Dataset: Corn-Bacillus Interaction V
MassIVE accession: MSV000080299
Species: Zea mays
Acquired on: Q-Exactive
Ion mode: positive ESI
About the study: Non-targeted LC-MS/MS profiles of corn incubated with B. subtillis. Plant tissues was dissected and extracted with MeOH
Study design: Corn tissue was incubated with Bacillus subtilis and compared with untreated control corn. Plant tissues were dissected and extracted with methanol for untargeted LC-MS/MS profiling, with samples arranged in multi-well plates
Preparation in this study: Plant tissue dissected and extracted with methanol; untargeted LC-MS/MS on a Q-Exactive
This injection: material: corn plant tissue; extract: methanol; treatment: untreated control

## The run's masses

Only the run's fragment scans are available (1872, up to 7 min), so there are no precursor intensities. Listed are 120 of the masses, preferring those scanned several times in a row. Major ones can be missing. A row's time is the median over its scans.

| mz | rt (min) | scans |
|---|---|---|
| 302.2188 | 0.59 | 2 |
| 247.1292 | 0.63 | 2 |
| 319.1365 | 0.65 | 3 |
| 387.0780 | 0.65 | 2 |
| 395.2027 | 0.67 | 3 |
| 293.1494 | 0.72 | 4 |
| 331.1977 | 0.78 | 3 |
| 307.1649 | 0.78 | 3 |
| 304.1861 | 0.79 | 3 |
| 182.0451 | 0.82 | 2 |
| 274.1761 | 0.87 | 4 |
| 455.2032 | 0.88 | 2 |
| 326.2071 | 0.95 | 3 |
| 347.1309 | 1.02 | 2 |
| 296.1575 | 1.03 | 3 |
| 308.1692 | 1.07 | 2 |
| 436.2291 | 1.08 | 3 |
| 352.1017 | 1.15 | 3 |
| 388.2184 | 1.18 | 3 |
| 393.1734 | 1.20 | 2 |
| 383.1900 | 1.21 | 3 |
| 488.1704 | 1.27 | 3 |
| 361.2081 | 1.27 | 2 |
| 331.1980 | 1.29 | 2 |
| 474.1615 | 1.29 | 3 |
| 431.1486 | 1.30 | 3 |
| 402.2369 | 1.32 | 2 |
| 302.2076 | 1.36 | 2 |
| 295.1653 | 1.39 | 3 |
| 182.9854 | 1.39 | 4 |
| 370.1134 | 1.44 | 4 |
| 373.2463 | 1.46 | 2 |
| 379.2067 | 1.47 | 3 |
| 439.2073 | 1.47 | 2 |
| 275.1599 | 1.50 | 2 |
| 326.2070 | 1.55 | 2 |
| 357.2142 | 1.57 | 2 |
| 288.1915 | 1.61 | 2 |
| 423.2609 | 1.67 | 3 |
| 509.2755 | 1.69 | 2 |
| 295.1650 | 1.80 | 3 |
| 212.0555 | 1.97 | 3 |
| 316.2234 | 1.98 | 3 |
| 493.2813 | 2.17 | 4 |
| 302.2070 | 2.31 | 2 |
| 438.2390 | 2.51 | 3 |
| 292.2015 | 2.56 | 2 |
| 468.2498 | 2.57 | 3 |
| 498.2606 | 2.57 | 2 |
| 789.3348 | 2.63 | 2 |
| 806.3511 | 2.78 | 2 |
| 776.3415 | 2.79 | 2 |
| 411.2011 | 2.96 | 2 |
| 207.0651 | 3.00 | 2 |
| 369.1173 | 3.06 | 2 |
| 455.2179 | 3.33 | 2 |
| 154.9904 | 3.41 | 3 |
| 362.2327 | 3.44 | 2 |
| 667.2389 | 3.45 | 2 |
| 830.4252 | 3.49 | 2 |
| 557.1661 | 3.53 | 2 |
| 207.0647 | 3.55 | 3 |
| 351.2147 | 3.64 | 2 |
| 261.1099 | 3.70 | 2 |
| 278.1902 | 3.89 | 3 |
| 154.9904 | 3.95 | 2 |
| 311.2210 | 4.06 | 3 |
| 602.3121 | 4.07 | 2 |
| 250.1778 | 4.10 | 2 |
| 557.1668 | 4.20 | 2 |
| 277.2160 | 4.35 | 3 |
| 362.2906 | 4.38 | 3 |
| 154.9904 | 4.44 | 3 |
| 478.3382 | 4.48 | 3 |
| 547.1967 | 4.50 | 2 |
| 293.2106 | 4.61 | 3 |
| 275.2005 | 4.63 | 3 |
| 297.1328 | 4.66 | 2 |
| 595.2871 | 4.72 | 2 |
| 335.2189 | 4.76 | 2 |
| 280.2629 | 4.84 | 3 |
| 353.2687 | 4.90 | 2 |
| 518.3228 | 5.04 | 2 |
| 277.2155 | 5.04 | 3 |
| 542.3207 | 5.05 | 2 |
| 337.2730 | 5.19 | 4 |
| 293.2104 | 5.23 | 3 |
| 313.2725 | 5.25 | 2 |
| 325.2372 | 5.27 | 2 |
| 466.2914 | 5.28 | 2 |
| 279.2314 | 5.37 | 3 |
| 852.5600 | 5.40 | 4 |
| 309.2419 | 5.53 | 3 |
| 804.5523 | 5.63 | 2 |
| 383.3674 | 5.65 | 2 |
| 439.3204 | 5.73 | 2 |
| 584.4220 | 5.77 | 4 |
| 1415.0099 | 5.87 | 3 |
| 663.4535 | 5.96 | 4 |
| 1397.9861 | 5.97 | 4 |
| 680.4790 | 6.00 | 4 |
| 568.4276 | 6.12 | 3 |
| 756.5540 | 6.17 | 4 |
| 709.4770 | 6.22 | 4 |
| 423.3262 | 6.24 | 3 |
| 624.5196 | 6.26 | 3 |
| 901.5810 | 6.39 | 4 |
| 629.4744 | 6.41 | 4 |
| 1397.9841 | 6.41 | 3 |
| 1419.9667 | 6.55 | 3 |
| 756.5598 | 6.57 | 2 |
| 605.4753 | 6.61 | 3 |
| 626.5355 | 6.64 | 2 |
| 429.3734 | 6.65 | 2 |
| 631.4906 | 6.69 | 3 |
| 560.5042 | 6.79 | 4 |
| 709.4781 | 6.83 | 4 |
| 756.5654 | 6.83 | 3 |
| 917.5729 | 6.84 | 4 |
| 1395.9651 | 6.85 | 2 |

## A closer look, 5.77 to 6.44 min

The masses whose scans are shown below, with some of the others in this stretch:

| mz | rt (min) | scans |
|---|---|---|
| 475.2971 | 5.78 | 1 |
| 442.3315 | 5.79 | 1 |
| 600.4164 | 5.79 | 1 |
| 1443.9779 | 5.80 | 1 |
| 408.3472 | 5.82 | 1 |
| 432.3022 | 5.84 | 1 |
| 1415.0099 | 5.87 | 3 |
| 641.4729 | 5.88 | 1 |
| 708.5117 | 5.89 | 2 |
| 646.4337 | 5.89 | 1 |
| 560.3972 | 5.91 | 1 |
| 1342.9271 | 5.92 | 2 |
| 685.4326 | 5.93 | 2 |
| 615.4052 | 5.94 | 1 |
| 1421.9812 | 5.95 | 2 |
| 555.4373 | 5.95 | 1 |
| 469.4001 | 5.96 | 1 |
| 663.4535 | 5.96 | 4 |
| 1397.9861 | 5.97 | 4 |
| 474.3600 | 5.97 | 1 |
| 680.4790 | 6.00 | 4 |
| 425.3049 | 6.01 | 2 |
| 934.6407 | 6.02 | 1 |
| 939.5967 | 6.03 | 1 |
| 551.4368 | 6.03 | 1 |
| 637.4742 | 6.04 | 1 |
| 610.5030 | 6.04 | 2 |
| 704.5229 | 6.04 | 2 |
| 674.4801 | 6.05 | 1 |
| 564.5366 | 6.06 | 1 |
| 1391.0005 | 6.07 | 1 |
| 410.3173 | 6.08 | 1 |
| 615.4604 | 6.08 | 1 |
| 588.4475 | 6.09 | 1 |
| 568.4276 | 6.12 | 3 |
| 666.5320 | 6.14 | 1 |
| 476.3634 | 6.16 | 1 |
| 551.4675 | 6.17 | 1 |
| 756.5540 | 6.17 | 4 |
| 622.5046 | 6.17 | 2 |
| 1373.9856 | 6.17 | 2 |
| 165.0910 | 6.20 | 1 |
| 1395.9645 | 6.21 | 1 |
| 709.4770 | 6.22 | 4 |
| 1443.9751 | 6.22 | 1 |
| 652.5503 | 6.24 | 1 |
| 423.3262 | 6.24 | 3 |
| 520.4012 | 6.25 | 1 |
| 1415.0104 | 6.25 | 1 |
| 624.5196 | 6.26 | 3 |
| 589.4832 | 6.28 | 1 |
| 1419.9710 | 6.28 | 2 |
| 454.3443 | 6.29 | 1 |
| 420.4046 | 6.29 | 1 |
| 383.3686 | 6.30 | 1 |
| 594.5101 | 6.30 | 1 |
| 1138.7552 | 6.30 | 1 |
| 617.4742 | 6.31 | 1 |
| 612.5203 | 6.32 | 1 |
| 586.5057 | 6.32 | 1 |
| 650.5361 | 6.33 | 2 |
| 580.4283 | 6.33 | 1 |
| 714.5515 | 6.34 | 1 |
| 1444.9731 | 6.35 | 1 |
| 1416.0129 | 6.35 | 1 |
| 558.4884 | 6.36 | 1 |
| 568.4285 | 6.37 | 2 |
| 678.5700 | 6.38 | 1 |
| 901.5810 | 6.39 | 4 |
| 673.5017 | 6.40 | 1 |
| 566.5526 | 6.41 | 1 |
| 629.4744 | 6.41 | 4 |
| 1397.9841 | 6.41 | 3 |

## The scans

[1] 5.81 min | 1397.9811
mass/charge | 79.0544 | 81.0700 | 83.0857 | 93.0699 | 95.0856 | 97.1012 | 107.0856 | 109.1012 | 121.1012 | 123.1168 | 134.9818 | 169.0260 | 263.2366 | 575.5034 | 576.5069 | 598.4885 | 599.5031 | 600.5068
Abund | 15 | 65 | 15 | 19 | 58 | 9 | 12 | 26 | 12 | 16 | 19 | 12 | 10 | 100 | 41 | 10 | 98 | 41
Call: Fragments with one fitting formula: 123.1168 C9H15+, 121.1012 C9H13+, 109.1012 C8H13+, 107.0856 C8H11+, 97.1012 C7H13+, 95.0856 C7H11+, 93.0699 C7H9+, 83.0857 C6H11+, 81.0700 C6H9+, 79.0544 C6H7+.

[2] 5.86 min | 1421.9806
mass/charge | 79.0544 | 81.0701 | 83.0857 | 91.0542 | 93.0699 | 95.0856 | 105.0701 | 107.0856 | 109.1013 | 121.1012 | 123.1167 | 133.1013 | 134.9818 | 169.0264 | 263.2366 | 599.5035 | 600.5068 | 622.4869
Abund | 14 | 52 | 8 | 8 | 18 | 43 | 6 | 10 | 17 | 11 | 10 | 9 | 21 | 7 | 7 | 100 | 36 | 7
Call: Best ion formula, uncertain: C80H143O16P2+. Another ion of the same compound would help confirm this.
Peak assignments:
- 79.0544 = C6H7+
- 81.0701 = C6H9+
- 83.0857 = C6H11+
- 91.0542 = C7H7+
- 93.0699 = C7H9+
- 95.0856 = C7H11+
- 105.0701 = C8H9+
- 107.0856 = C8H11+
- 109.1013 = C8H13+
- 121.1012 = C9H13+
- 123.1167 = C9H15+
- 133.1013 = C10H13+
- 169.0264 = C4H10O5P+
- 263.2366 = C18H31O+

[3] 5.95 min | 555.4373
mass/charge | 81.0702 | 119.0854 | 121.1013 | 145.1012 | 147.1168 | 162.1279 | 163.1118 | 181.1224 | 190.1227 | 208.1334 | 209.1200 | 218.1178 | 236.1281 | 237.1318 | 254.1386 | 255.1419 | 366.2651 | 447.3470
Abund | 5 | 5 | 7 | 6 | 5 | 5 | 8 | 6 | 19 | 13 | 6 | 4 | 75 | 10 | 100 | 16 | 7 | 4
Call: Best ion formula, uncertain: C31H59N2O6+.
Peak assignments:
- 81.0702 = C6H9+
- 119.0854 = C9H11+
- 121.1013 = C9H13+
- 145.1012 = C11H13+
- 147.1168 = C11H15+
- 162.1279 = C11H16N+
- 163.1118 = C11H15O+
- 181.1224 = C11H17O2+
- 190.1227 = C12H16NO+
- 208.1334 = C12H18NO2+
- 236.1281 = C13H18NO3+
- 254.1386 = C13H20NO4+
- 366.2651 = C21H36NO4+

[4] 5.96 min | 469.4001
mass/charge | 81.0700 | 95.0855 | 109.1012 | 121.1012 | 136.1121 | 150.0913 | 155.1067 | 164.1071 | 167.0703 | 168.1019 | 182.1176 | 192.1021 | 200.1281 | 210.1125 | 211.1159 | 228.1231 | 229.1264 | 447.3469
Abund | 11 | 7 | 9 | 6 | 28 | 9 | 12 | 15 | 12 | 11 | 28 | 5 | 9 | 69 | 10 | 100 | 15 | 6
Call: Tentative formulas, best first: C27H53N2O4+ 0.45. Fragments with one fitting formula: 136.1121 C9H14N+, 121.1012 C9H13+, 109.1012 C8H13+, 95.0855 C7H11+, 81.0700 C6H9+.

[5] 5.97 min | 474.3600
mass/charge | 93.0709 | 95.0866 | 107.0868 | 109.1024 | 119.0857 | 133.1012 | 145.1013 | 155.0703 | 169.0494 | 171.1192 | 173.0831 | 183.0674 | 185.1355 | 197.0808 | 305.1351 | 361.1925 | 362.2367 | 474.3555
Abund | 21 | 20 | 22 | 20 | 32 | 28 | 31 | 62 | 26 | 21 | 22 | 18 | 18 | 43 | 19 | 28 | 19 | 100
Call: Best ion formula, uncertain: C29H48NO4+. The call may need more than this one scan.
Peak assignments:
- 93.0709 = C7H9+
- 95.0866 = C7H11+
- 119.0857 = C9H11+
- 133.1012 = C10H13+
- 145.1013 = C11H13+
- 155.0703 = C8H11O3+
- 169.0494 = C8H9O4+
- 173.0831 = C11H11NO+•
- 183.0674 = C12H9NO+•
- 197.0808 = C10H13O4+
- 474.3555 = C29H48NO4+ (precursor)

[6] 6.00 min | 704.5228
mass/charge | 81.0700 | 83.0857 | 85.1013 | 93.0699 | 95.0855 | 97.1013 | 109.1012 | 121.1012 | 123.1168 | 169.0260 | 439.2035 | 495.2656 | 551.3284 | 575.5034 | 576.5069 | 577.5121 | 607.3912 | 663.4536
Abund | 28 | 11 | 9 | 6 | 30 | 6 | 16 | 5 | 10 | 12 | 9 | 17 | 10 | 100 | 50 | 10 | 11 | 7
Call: Ion C38H75NO8P+, likely [M+NH4]+ of C38H71O8P; structure open. Class: Glycerophospholipids.
Peak assignments:
- 81.0700 = C6H9+
- 83.0857 = C6H11+
- 85.1013 = C6H13+
- 93.0699 = C7H9+
- 95.0855 = C7H11+
- 97.1013 = C7H13+
- 109.1012 = C8H13+
- 121.1012 = C9H13+
- 123.1168 = C9H15+
- 169.0260 = C4H10O5P+
- 575.5034 = C37H67O4+

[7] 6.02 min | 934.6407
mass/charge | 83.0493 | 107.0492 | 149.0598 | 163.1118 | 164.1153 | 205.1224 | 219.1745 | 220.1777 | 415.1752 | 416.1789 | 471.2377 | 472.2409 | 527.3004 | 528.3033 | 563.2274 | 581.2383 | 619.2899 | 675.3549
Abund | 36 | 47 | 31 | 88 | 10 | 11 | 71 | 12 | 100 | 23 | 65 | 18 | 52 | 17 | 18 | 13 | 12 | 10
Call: Likely CC(C)(C)c1cc(CCC(=O)OCC(CO)(COC(=O)CCc2cc(C(C)(C)C)c(O)c(C(C)(C)C)c2)COC(=O)CCc2cc(C(C)(C)C)c(O)c(C(C)(C)C)c2)cc(C(C)(C)C)c1O (C56H84O10, [M+NH4]+).
Peak assignments:
- 83.0493 = C5H7O+
- 107.0492 = C7H7O+ hydroxybenzyl
- 149.0598 = C9H9O2+
- 163.1118 = C11H15O+
- 205.1224 = C13H17O2+
- 219.1745 = C15H23O+
- 415.1752 = C23H27O7+
- 471.2377 = C27H35O7+
- 527.3004 = C31H43O7+
- 581.2383 = C32H37O10+
Possible structures for C56H84O10 [M+NH4]+ (probability):
- CC(C)(C)c1cc(CCC(=O)OCC(CO)(COC(=O)CCc2cc(C(C)(C)C)c(O)c(C(C)(C)C)c2)COC(=O)CCc2cc(C(C)(C)C)c(O)c(C(C)(C)C)c2)cc(C(C)(C)C)c1O, p=75%
- other, p=25%

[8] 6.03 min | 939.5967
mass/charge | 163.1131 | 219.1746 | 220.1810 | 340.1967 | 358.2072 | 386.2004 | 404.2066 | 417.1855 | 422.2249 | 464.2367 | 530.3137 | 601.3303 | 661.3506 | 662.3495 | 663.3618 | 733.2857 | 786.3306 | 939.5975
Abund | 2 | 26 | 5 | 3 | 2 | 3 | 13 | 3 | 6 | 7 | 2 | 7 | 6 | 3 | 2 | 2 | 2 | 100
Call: Elutes with scan 7, and the two masses fit one molecule, C56H84O10, as [M+NH4]+ there and [M+Na]+ here. That would make the ion C56H84NaO10+.
Peak assignments:
- 219.1746 = C15H23O+
- 404.2066 = C19H32O9+•
- 662.3495 = C39H50O9+•
- 663.3618 = C41H52NaO6+
- 939.5975 = C56H84NaO10+ (precursor)
Possible structures for C56H84O10 [M+Na]+ (probability):
- CC(C)(C)c1cc(CCC(=O)OCC(CO)(COC(=O)CCc2cc(C(C)(C)C)c(O)c(C(C)(C)C)c2)COC(=O)CCc2cc(C(C)(C)C)c(O)c(C(C)(C)C)c2)cc(C(C)(C)C)c1O, p=46%
- other, p=54%

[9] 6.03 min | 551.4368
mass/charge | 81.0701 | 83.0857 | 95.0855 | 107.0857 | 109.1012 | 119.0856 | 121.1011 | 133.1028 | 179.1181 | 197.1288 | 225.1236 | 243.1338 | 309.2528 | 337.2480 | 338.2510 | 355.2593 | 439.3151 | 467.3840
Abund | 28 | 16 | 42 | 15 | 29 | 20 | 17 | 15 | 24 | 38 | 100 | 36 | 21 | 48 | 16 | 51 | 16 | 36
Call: Fragments with one fitting formula: 121.1011 C9H13+, 119.0856 C9H11+, 109.1012 C8H13+, 107.0857 C8H11+, 95.0855 C7H11+, 83.0857 C6H11+, 81.0701 C6H9+.

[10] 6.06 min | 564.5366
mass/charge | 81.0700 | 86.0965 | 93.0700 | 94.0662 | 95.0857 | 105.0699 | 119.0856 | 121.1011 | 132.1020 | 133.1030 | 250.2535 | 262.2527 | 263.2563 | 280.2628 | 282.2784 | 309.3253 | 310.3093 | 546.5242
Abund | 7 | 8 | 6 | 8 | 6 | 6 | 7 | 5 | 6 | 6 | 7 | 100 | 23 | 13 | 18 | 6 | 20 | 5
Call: Ion C36H70NO3+, likely [M+H]+ of C36H69NO3; structure open. A better scan would help confirm this.
Peak assignments:
- 81.0700 = C6H9+
- 86.0965 = C5H12N+
- 93.0700 = C7H9+
- 94.0662 = C6H8N+
- 95.0857 = C7H11+
- 105.0699 = C8H9+
- 119.0856 = C9H11+
- 121.1011 = C9H13+
- 132.1020 = C6H14NO2+
- 250.2535 = C17H32N+
- 262.2527 = C18H32N+
- 280.2628 = C18H34NO+
- 282.2784 = C18H36NO+
- 310.3093 = C20H40NO+
- 546.5242 = C36H68NO2+

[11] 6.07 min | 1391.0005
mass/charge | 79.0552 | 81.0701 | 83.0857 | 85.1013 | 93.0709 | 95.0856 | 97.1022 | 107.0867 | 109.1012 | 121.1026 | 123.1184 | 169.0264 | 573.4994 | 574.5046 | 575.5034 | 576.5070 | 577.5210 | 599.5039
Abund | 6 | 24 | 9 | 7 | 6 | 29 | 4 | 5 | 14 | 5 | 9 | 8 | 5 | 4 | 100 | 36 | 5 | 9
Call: The ion is C76H146NO16P2+. Another ion of the same compound would help confirm this. Much of the strong signal is not assigned to this ion.

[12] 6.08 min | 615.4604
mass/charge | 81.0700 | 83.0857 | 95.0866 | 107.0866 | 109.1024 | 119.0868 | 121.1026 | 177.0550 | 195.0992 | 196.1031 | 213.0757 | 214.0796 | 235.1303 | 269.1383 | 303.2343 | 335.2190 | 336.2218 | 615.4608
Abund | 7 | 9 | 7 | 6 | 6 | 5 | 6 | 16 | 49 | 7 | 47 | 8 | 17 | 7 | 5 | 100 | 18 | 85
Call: Ion C36H64NaO6+, likely [M+Na]+ of C36H64O6; structure open. Class: Fatty Acyls.
Peak assignments:
- 81.0700 = C6H9+
- 83.0857 = C6H11+
- 95.0866 = C7H11+
- 107.0866 = C8H11+
- 177.0550 = C10H9O3+
- 195.0992 = C9H16NaO3+
- 213.0757 = C10H13O5+
- 235.1303 = C12H20NaO3+
- 269.1383 = C14H21O5+
- 335.2190 = C18H32NaO4+
- 615.4608 = C36H64NaO6+ (precursor)

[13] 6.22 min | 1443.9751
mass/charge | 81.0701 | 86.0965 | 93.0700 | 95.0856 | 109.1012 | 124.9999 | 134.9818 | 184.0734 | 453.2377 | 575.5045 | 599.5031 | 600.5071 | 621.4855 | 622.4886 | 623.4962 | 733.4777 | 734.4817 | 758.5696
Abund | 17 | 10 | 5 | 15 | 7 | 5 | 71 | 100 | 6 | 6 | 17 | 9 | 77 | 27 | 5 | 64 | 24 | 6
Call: Fragments with one fitting formula: 109.1012 C8H13+, 95.0856 C7H11+, 86.0965 C5H12N+, 81.0701 C6H9+.

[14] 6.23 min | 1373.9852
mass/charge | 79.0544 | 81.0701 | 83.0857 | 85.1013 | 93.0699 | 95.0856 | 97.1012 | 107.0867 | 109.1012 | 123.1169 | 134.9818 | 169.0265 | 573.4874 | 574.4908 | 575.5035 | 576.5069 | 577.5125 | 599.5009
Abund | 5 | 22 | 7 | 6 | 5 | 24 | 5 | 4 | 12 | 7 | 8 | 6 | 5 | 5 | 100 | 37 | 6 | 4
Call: Best ion formula, uncertain: C76H143O16P2+. Much of the strong signal is not assigned to this ion.

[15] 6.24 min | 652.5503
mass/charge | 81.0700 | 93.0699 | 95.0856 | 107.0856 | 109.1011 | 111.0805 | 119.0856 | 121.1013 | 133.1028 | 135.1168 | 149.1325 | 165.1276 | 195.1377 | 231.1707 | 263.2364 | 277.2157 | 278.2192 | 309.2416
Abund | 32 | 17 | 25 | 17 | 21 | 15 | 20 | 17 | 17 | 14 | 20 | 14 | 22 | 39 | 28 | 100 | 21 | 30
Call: Fragments with one fitting formula: 149.1325 C11H17+, 135.1168 C10H15+, 121.1013 C9H13+, 119.0856 C9H11+, 109.1011 C8H13+, 107.0856 C8H11+, 95.0856 C7H11+, 93.0699 C7H9+, 81.0700 C6H9+.

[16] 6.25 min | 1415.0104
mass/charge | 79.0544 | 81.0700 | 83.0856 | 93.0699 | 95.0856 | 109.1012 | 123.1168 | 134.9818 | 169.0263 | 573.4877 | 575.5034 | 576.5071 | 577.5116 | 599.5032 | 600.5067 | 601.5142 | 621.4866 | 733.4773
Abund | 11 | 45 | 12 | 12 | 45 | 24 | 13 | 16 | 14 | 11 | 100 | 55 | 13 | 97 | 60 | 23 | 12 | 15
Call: Fragments with one fitting formula: 123.1168 C9H15+, 109.1012 C8H13+, 95.0856 C7H11+, 93.0699 C7H9+, 83.0856 C6H11+, 81.0700 C6H9+, 79.0544 C6H7+.

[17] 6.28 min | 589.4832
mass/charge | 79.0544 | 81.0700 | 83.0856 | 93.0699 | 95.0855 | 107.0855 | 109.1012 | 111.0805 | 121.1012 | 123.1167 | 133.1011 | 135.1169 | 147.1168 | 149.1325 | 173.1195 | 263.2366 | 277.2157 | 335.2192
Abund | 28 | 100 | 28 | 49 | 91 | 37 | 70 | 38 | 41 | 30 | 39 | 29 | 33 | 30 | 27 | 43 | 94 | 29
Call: Tentative formulas, best first: C37H65O5+ 0.68. Assuming C37H65O5+: fragments: 277.2157 C18H29O2+, 263.2366 C18H31O+, 149.1325 C11H17+, 147.1168 C11H15+, 135.1169 C10H15+, 133.1011 C10H13+, 123.1167 C9H15+, 121.1012 C9H13+, 111.0805 C7H11O+, 109.1012 C8H13+, 107.0855 C8H11+, 95.0855 C7H11+, 93.0699 C7H9+, 83.0856 C6H11+, 81.0700 C6H9+, 79.0544 C6H7+.

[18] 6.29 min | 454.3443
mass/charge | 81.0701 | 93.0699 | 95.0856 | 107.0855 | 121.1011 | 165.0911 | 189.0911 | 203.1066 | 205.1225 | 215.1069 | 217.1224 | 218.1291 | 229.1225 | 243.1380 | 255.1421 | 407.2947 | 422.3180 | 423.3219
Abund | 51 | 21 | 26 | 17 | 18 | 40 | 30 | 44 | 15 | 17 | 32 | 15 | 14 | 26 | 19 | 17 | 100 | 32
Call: Mass differences fit CH4O to 422.3180. Fragments with one fitting formula: 121.1011 C9H13+, 107.0855 C8H11+, 95.0856 C7H11+, 93.0699 C7H9+, 81.0701 C6H9+.

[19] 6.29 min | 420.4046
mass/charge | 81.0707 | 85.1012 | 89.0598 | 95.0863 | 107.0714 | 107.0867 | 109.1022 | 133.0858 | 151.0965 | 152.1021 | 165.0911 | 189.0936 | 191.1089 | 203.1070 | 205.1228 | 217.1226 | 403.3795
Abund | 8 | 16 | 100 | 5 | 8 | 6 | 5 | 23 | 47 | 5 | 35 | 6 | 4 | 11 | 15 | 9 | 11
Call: Ion C24H54NO4+, likely [M+NH4]+ of C24H50O4; structure open. Class: Organooxygen compounds.
Peak assignments:
- 81.0707 = C6H9+
- 85.1012 = C6H13+
- 95.0863 = C7H11+
- 109.1022 = C8H13+
- 151.0965 = C6H15O4+
- 403.3795 = C24H51O4+
Possible structures for C24H50O4 [M+NH4]+ (probability):
- 2-[2-(2-octadecoxyethoxy)ethoxy]ethanol, CCCCCCCCCCCCCCCCCCOCCOCCOCCO, p=45%
- other, p=55%

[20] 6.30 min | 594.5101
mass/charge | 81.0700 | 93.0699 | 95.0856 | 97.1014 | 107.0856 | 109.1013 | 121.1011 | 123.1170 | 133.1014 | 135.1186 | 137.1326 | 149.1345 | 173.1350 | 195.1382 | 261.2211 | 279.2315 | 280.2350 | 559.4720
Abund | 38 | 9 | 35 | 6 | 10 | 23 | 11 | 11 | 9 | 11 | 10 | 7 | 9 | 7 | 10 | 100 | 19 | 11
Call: Best ion formula, uncertain: C36H68NO5+.
Peak assignments:
- 81.0700 = C6H9+
- 93.0699 = C7H9+
- 95.0856 = C7H11+
- 97.1014 = C7H13+
- 107.0856 = C8H11+
- 109.1013 = C8H13+
- 121.1011 = C9H13+
- 123.1170 = C9H15+
- 133.1014 = C10H13+
- 137.1326 = C10H17+
- 195.1382 = C12H19O2+
- 261.2211 = C18H29O+
- 279.2315 = C18H31O2+
- 559.4720 = C36H63O4+

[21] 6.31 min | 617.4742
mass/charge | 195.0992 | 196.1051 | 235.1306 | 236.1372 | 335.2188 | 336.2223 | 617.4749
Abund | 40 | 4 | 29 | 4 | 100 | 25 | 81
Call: Ion C36H66NaO6+, likely [M+Na]+ of C36H66O6; structure open. A better scan would help confirm this.
Peak assignments:
- 195.0992 = C9H16NaO3+
- 235.1306 = C12H20NaO3+
- 335.2188 = C18H32NaO4+
- 617.4749 = C36H66NaO6+ (precursor)

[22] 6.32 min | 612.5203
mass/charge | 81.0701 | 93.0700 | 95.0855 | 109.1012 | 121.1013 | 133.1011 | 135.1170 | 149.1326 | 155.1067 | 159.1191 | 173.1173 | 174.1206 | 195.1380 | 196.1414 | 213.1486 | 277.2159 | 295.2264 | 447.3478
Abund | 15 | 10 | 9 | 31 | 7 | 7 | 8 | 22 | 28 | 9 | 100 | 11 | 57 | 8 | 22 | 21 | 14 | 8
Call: Appears at about the same time as scan 21, and together they fit one molecule, C36H66O6, as [M+Na]+ there and [M+NH4]+ here. That would make the ion C36H70NO6+.
Peak assignments:
- 81.0701 = C6H9+
- 93.0700 = C7H9+
- 95.0855 = C7H11+
- 109.1012 = C8H13+
- 121.1013 = C9H13+
- 133.1011 = C10H13+
- 135.1170 = C10H15+
- 149.1326 = C11H17+
- 155.1067 = C9H15O2+
- 173.1173 = C9H17O3+
- 195.1380 = C12H19O2+
- 213.1486 = C12H21O3+
- 277.2159 = C18H29O2+
- 295.2264 = C18H31O3+

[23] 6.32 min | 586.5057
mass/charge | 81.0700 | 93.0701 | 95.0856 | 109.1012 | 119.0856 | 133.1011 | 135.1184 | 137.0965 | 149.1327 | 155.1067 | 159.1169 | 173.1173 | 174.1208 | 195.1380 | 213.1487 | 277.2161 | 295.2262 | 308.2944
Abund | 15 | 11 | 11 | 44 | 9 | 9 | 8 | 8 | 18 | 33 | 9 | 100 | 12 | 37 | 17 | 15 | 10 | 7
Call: Tentative formulas, best first: C34H68NO6+ 0.67. The first would be C34H64O6 as [M+NH4]+. Assuming C34H68NO6+: fragments: 308.2944 C20H38NO+, 295.2262 C18H31O3+, 277.2161 C18H29O2+, 213.1487 C12H21O3+, 195.1380 C12H19O2+, 173.1173 C9H17O3+, 159.1169 C12H15+, 155.1067 C9H15O2+, 149.1327 C11H17+, 137.0965 C9H13O+, 133.1011 C10H13+, 119.0856 C9H11+, 109.1012 C8H13+, 95.0856 C7H11+, 93.0701 C7H9+, 81.0700 C6H9+.

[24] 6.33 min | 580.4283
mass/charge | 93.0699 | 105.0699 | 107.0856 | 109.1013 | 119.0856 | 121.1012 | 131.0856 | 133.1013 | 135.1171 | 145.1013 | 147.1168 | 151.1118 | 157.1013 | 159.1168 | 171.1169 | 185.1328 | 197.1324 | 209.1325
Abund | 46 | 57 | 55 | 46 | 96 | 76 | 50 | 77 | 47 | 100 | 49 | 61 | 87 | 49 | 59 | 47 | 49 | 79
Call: Fragments with one fitting formula: 171.1169 C13H15+, 159.1168 C12H15+, 157.1013 C12H13+, 147.1168 C11H15+, 145.1013 C11H13+, 135.1171 C10H15+, 133.1013 C10H13+, 131.0856 C10H11+, 121.1012 C9H13+, 119.0856 C9H11+, 109.1013 C8H13+, 107.0856 C8H11+, 105.0699 C8H9+, 93.0699 C7H9+.

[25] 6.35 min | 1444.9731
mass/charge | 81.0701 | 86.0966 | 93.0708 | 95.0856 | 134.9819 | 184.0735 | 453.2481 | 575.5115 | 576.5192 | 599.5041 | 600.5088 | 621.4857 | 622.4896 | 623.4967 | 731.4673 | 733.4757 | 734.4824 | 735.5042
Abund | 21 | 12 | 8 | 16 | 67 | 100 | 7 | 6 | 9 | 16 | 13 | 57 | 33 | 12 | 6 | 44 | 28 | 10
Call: Fragments with one fitting formula: 95.0856 C7H11+, 93.0708 C7H9+, 86.0966 C5H12N+, 81.0701 C6H9+.

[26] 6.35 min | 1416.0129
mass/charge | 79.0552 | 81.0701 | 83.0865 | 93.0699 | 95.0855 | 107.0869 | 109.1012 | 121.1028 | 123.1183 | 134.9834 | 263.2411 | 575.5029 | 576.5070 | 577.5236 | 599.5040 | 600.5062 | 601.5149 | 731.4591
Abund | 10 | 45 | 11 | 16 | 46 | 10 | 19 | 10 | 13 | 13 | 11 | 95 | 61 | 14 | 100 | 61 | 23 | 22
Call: Fragments with one fitting formula: 109.1012 C8H13+, 95.0855 C7H11+, 93.0699 C7H9+, 83.0865 C6H11+, 81.0701 C6H9+, 79.0552 C6H7+.

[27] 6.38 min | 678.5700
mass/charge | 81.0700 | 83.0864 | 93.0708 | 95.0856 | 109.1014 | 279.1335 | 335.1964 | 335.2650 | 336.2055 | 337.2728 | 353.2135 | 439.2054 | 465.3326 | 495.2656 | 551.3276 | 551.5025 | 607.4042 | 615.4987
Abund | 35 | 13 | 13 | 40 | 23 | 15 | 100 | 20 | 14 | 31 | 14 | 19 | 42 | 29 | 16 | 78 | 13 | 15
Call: Fragments with one fitting formula: 109.1014 C8H13+, 95.0856 C7H11+, 93.0708 C7H9+, 83.0864 C6H11+, 81.0700 C6H9+.

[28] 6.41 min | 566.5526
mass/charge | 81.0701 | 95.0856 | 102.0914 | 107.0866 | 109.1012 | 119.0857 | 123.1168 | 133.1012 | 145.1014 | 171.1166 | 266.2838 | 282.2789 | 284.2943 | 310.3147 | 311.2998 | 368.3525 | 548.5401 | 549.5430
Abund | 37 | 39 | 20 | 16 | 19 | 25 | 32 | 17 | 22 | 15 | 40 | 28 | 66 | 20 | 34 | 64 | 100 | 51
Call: Ion C36H72NO3+, likely [M+H]+ of C36H71NO3; structure open. Class: Sphingolipids.
Peak assignments:
- 81.0701 = C6H9+
- 95.0856 = C7H11+
- 102.0914 = C5H12NO+
- 107.0866 = C8H11+
- 109.1012 = C8H13+
- 119.0857 = C9H11+
- 123.1168 = C9H15+
- 133.1012 = C10H13+
- 145.1014 = C11H13+
- 171.1166 = C13H15+
- 266.2838 = C18H36N+
- 282.2789 = C18H36NO+
- 284.2943 = C18H38NO+
- 368.3525 = C23H46NO2+
- 548.5401 = C36H70NO2+

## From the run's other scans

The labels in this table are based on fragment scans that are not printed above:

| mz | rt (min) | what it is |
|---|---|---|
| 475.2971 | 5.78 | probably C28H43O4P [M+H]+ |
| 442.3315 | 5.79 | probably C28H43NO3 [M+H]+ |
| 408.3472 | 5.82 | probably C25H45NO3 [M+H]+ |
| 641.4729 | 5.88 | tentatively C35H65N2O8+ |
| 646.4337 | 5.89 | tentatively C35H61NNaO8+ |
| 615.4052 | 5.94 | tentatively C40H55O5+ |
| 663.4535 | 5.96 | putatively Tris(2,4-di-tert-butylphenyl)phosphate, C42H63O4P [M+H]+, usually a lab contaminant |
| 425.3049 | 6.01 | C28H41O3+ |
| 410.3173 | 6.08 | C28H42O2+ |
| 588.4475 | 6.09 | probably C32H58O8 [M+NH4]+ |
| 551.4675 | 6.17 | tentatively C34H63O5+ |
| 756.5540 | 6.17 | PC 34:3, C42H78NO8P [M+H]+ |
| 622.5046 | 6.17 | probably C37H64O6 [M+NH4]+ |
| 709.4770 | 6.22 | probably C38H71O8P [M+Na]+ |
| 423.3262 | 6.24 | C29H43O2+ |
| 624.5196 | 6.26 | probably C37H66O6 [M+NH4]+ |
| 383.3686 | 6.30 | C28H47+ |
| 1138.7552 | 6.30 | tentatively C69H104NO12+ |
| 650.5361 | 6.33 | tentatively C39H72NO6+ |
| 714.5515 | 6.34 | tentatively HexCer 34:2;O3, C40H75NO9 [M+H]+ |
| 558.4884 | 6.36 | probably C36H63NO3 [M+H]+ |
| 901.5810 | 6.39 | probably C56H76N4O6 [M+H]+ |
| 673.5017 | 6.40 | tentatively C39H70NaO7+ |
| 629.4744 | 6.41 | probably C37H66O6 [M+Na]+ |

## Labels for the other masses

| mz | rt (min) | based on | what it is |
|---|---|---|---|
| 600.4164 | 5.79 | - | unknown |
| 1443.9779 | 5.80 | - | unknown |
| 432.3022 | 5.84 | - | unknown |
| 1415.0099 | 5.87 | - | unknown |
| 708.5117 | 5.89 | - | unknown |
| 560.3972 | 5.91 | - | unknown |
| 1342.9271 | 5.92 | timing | probably [2M+NH4]+ of the molecule that gives 663.4535 (putatively Tris(2,4-di-tert-butylphenyl)phosphate), usually a lab contaminant |
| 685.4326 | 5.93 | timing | probably [M+Na]+ of the molecule that gives 663.4535 (putatively Tris(2,4-di-tert-butylphenyl)phosphate), usually a lab contaminant |
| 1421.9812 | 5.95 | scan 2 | tentatively C80H143O16P2+ |
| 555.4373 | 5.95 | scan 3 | tentatively C31H59N2O6+ |
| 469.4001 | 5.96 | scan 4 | unknown |
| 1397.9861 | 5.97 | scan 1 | unknown |
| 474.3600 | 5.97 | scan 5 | tentatively C29H48NO4+ |
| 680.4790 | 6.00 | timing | probably [M+NH4]+ of the molecule that gives 663.4535 (putatively Tris(2,4-di-tert-butylphenyl)phosphate), usually a lab contaminant |
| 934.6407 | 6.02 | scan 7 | likely CC(C)(C)c1cc(CCC(=O)OCC(CO)(COC(=O)CCc2cc(C(C)(C)C)c(O)c(C(C)(C)C)c2)COC(=O)CCc2cc(C(C)(C)C)c(O)c(C(C)(C)C)c2)cc(C(C)(C)C)c1O, C56H84O10 [M+NH4]+, usually a lab contaminant |
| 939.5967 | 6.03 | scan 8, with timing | probably [M+Na]+ of the molecule that gives 934.6407 (C56H84O10), usually a lab contaminant |
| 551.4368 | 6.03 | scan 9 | unknown |
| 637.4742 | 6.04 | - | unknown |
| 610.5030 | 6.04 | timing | probably [M+NH4]+ of the molecule that gives 615.4604 (C36H64O6) |
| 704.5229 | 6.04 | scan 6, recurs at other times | probably C38H71O8P [M+NH4]+ (perhaps background, or a peak's tail) |
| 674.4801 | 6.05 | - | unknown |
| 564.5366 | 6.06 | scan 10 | probably C36H69NO3 [M+H]+ |
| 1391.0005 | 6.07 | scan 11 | probably C76H146NO16P2+ (the spectrum may be mixed) |
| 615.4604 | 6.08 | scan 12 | probably C36H64O6 [M+Na]+ |
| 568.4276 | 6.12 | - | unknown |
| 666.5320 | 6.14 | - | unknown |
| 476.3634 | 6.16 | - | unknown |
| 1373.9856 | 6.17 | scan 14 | tentatively C76H143O16P2+ (the spectrum may be mixed) |
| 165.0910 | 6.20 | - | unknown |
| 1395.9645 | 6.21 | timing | probably [2M+Na]+ of the molecule that gives 709.4770 (C38H71O8P) |
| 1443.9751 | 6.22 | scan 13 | unknown |
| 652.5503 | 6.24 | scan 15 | unknown |
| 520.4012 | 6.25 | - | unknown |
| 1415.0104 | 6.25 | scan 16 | unknown |
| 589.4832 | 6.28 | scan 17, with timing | probably [M+H-H2O]+ of the molecule that gives 624.5196 (C37H66O6) |
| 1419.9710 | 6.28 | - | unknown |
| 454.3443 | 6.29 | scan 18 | unknown |
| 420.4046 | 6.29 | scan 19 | probably C24H50O4 [M+NH4]+ |
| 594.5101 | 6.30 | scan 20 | tentatively C36H68NO5+ |
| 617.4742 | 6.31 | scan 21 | probably C36H66O6 [M+Na]+ |
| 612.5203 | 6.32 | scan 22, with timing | probably [M+NH4]+ of the molecule that gives 617.4742 (C36H66O6) |
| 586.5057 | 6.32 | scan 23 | unknown |
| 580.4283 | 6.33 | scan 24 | unknown |
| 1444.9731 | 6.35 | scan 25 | unknown |
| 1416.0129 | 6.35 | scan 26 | unknown |
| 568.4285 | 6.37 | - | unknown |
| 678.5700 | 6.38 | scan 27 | unknown |
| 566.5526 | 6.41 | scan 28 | probably C36H71NO3 [M+H]+ |
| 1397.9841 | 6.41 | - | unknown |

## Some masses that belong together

- At 5.96 min, 4 masses probably come from one molecule, putatively Tris(2,4-di-tert-butylphenyl)phosphate (C42H63O4P), usually a lab contaminant: 663.4535 [M+H]+, 685.4326 [M+Na]+, 680.4790 [M+NH4]+ and 1342.9271 [2M+NH4]+.
- At 6.02 min, 2 masses probably come from one molecule, likely CC(C)(C)c1cc(CCC(=O)OCC(CO)(COC(=O)CCc2cc(C(C)(C)C)c(O)c(C(C)(C)C)c2)COC(=O)CCc2cc(C(C)(C)C)c(O)c(C(C)(C)C)c2)cc(C(C)(C)C)c1O (C56H84O10), usually a lab contaminant: 934.6407 [M+NH4]+ and 939.5967 [M+Na]+.
- At 6.08 min, 2 masses probably come from one molecule, C36H64O6: 615.4604 [M+Na]+ and 610.5030 [M+NH4]+.
- At 6.22 min, 2 masses probably come from one molecule, C38H71O8P: 709.4770 [M+Na]+ and 1395.9645 [2M+Na]+.
- At 6.26 min, 2 masses probably come from one molecule, C37H66O6: 624.5196 [M+NH4]+ and 589.4832 [M+H-H2O]+.
- At 6.31 min, 2 masses probably come from one molecule, C36H66O6: 617.4742 [M+Na]+ and 612.5203 [M+NH4]+.